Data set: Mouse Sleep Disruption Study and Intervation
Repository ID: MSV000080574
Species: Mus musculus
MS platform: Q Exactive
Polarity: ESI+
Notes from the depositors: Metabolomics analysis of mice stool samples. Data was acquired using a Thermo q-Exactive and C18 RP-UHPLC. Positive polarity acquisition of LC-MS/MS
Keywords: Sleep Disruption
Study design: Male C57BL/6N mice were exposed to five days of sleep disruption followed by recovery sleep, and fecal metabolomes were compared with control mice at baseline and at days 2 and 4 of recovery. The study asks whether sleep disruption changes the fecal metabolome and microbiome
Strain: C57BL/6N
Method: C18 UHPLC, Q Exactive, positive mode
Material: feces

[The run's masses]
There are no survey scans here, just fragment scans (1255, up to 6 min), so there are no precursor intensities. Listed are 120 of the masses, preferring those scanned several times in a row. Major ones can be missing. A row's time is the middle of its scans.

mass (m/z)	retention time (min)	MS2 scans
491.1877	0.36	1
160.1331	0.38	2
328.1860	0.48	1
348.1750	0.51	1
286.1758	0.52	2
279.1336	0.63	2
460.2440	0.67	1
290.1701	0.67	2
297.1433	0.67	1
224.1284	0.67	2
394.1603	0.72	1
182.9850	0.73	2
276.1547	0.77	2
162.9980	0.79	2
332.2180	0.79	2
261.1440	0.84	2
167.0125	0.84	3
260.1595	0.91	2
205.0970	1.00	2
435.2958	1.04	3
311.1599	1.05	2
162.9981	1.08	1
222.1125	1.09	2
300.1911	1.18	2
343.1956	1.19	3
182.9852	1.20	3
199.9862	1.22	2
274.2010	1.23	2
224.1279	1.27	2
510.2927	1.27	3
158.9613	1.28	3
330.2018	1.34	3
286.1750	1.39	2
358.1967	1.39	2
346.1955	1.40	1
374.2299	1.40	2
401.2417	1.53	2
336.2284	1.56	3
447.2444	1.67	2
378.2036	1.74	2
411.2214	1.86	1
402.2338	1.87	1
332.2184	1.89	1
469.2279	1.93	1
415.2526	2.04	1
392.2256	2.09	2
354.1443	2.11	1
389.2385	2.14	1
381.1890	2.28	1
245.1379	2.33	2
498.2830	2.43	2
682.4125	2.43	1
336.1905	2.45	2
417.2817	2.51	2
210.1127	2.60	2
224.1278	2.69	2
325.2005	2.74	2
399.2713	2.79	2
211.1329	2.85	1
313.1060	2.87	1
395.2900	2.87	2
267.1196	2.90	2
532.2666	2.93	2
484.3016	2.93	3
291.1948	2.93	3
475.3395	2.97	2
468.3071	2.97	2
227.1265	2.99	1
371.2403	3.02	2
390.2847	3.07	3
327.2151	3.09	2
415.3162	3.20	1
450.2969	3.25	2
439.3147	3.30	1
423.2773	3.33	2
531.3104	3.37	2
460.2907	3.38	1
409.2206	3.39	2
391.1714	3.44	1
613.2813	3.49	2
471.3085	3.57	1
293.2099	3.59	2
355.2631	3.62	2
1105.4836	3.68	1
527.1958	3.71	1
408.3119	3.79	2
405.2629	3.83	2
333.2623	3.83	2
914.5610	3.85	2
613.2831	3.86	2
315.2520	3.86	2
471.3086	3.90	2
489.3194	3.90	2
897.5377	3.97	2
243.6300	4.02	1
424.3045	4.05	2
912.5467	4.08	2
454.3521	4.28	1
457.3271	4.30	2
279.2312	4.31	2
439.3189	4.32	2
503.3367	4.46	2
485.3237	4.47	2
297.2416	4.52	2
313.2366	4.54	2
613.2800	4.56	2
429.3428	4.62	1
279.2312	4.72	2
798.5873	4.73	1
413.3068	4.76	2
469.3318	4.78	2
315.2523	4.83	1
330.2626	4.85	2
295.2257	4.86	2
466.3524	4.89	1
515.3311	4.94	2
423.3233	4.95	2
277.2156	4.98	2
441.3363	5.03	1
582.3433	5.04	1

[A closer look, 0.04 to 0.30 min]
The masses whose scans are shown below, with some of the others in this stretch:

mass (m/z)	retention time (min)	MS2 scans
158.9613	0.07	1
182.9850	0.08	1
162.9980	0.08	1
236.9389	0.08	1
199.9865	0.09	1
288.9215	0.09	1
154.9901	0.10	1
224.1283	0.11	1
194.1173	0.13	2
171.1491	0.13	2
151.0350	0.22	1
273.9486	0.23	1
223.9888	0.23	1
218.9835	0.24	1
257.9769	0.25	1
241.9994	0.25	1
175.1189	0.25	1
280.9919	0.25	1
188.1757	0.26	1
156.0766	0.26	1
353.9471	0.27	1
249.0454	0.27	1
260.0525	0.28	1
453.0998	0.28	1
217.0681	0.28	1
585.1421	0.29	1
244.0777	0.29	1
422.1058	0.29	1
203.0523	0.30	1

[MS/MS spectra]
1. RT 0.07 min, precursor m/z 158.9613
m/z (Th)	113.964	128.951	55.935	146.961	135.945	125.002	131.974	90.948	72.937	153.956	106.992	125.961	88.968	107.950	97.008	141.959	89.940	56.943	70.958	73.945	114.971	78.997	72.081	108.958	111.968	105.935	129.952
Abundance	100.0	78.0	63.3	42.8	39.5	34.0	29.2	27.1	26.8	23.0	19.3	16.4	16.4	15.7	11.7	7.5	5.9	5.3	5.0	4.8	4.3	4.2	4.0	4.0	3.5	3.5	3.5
Likely salt cluster ion. Confidence 0.80.

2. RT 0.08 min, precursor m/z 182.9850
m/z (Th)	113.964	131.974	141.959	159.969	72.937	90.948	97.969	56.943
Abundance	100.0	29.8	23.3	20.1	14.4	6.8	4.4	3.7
Likely inorganic or metal-containing ion. Confidence 0.80.

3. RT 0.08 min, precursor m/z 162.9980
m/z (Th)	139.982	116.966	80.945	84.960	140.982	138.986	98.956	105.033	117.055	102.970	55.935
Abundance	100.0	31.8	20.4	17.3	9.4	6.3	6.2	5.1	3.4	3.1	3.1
Likely inorganic or metal-containing ion. Confidence 0.80.

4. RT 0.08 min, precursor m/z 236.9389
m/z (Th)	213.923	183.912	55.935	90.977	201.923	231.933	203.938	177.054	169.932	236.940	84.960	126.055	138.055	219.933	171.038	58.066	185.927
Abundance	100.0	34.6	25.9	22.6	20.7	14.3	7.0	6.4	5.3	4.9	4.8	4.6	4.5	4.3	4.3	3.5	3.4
Likely inorganic or metal-containing ion. Confidence 0.80.

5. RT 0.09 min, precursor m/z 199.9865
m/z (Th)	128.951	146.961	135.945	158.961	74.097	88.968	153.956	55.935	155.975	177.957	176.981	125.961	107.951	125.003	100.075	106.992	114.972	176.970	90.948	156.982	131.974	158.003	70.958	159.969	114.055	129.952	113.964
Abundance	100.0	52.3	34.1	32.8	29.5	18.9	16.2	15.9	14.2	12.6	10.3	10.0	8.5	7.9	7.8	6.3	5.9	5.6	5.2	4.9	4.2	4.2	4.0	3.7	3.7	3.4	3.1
Likely inorganic or metal-containing ion. Confidence 0.80.

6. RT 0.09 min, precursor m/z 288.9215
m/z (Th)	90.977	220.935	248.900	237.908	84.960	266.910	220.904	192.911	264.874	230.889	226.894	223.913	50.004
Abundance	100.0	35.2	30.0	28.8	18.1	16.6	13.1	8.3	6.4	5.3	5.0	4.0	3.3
Likely inorganic or metal-containing ion. Confidence 0.80.

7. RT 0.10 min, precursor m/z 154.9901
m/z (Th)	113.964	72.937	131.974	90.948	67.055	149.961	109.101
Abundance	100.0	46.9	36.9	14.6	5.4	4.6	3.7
Likely inorganic or metal-containing ion. Confidence 0.80.

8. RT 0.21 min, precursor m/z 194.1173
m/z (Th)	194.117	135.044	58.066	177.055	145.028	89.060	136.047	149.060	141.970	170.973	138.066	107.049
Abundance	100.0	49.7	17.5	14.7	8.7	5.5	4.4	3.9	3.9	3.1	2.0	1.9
Ion formula probably C11H16NO2+. Confidence 0.79.
Ranked candidates for C11H16NO2 [M]+:
  (4-carboxyphenyl)methyl-trimethylazanium, C[N+](C)(C)Cc1ccc(C(=O)O)cc1 0.16
  none of these 0.84
Assigned peaks:
  194.117 = precursor
  149.060 = C9H9O2+ loss of C2H7N
  135.044 = C8H7O2+ loss of C3H9N
  58.066 = C3H8N+

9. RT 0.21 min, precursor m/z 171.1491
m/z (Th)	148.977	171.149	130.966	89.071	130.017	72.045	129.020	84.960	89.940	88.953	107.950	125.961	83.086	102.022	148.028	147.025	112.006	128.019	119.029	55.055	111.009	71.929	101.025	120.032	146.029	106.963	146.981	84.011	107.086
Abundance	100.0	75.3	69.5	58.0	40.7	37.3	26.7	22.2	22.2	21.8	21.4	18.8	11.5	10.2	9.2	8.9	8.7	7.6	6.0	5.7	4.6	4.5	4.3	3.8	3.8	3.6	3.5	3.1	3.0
Ion formula probably C9H19N2O+. Much of the strong signal is not assigned to this ion.

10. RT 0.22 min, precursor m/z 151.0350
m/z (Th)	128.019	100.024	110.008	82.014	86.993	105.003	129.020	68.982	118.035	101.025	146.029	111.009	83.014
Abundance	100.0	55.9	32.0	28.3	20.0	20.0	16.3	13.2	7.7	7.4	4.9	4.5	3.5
Probably not a sample metabolite as such: magnesium adduct ion, MgC5H7N2O2+. Confidence 0.79.

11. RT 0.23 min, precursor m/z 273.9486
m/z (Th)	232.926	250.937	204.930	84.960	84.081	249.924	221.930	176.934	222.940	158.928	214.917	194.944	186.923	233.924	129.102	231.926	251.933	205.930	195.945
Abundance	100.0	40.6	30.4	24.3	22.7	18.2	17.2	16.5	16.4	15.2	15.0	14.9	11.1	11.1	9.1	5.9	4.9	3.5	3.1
Likely inorganic or metal-containing ion. Confidence 0.80.

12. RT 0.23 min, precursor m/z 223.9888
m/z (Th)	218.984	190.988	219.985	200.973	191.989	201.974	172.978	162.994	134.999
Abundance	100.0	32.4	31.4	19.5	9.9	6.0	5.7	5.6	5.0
Likely metal adduct ion. Confidence 0.58.

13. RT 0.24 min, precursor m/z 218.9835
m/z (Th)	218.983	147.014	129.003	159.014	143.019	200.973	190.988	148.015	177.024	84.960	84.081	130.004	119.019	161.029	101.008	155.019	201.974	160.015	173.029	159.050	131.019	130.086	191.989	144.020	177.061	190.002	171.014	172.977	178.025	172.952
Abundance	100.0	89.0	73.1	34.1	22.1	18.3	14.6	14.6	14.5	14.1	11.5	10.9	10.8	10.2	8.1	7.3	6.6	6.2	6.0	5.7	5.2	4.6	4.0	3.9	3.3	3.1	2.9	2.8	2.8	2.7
Ion formula probably C7H4N2NaO3S+. The call may need more than this one scan. Much of the strong signal is not assigned to this ion.

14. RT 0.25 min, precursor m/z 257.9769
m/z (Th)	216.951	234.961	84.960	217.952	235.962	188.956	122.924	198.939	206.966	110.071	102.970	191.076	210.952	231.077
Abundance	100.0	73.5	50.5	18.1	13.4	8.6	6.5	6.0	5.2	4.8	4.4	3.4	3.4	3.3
Likely inorganic or metal-containing ion. Confidence 0.80.

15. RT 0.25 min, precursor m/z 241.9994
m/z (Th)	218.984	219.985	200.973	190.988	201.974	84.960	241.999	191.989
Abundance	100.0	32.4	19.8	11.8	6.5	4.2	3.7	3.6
Likely inorganic or metal-containing ion. Confidence 0.80.

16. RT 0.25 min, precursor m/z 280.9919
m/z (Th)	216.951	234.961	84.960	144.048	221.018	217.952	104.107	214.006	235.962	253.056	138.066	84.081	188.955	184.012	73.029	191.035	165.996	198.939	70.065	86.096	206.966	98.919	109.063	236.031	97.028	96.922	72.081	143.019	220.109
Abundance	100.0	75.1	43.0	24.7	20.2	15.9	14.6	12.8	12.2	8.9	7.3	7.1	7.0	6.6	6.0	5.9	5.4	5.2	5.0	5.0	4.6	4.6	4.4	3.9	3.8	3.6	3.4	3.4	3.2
Likely inorganic or metal-containing ion. Confidence 0.80.

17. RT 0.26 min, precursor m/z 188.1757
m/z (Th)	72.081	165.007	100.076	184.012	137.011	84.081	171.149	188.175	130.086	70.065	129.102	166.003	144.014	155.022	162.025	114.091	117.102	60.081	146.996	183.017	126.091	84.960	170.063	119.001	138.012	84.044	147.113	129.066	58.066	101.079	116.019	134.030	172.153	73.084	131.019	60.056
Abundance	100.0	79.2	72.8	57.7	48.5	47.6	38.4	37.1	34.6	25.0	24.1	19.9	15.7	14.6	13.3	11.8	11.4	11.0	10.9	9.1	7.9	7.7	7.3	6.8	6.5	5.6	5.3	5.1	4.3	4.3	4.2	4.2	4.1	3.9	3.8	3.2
Ion C9H22N3O+, likely [M+H]+ of C9H21N3O; structure open. Confidence 0.88.
Ranked candidates for C9H21N3O [M+H]+:
  N1-Acetylspermidine, CC(=O)NCCCNCCCCN 0.27
  none of these 0.73
Assigned peaks:
  188.175 = precursor
  171.149 = C9H19N2O+ loss of NH3
  129.102 = C6H13N2O+ loss of C3H9N
  117.102 = C5H13N2O+ loss of C4H9N
  114.091 = C6H12NO+ loss of C3H10N2
  100.076 = C5H10NO+ loss of C4H12N2
  84.081 = C5H10N+
  84.044 = C4H6NO+
  72.081 = C4H10N+
  70.065 = C4H8N+
  60.081 = C3H10N+
  58.066 = C3H8N+

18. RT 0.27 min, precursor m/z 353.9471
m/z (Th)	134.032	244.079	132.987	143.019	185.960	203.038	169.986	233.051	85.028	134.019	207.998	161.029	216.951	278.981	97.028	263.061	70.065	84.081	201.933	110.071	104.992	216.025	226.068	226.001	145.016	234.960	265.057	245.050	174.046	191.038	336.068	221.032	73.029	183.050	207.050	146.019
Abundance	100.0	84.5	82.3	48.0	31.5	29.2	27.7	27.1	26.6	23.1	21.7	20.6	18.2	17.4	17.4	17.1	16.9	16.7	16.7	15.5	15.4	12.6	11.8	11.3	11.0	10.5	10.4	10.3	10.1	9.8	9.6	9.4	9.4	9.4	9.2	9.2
Fragments with one fitting formula: 85.028 C4H5O2+, 84.081 C5H10N+, 73.029 C3H5O2+, 70.065 C4H8N+. Commonly read as 84.081 (lysine or pipecolate immonium), 70.065 (proline immonium), though other structures fit. No formula scored well. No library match.

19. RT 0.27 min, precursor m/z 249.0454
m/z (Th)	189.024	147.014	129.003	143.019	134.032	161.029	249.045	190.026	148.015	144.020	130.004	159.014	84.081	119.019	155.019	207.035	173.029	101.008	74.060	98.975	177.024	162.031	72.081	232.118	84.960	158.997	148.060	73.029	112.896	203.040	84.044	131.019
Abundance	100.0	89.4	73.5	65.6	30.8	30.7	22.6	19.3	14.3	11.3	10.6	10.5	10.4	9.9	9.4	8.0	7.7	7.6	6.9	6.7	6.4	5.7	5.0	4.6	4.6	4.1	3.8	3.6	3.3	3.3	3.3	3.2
Losses from the precursor: C2H4O2 to 189.024. No formula scored well. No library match.

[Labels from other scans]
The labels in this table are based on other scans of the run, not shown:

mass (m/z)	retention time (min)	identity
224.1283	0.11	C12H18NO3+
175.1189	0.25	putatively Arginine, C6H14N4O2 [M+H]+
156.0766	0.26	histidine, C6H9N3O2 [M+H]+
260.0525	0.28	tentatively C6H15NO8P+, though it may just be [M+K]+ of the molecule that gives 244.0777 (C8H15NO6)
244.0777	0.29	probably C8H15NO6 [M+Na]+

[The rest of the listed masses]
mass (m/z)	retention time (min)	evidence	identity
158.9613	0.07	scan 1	probably a salt cluster ion
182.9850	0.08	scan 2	probably an inorganic or metal-containing ion
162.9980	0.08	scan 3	probably an inorganic or metal-containing ion
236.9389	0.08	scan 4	probably an inorganic or metal-containing ion
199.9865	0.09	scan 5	probably an inorganic or metal-containing ion
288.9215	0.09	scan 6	probably an inorganic or metal-containing ion
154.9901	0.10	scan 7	probably an inorganic or metal-containing ion
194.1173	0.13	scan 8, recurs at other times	tentatively C11H16NO2+ (perhaps background, or a peak's tail)
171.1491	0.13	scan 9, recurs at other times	tentatively C9H19N2O+ (the spectrum may be mixed) (perhaps background, or a peak's tail)
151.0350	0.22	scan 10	probably a magnesium adduct ion
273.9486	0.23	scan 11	probably an inorganic or metal-containing ion
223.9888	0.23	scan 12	probably a metal adduct ion
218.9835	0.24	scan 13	tentatively C7H4N2NaO3S+ (the spectrum may be mixed)
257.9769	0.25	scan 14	probably an inorganic or metal-containing ion
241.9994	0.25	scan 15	probably an inorganic or metal-containing ion
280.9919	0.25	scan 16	probably an inorganic or metal-containing ion
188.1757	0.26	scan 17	probably C9H21N3O [M+H]+
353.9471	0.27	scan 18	no label
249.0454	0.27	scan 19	no label
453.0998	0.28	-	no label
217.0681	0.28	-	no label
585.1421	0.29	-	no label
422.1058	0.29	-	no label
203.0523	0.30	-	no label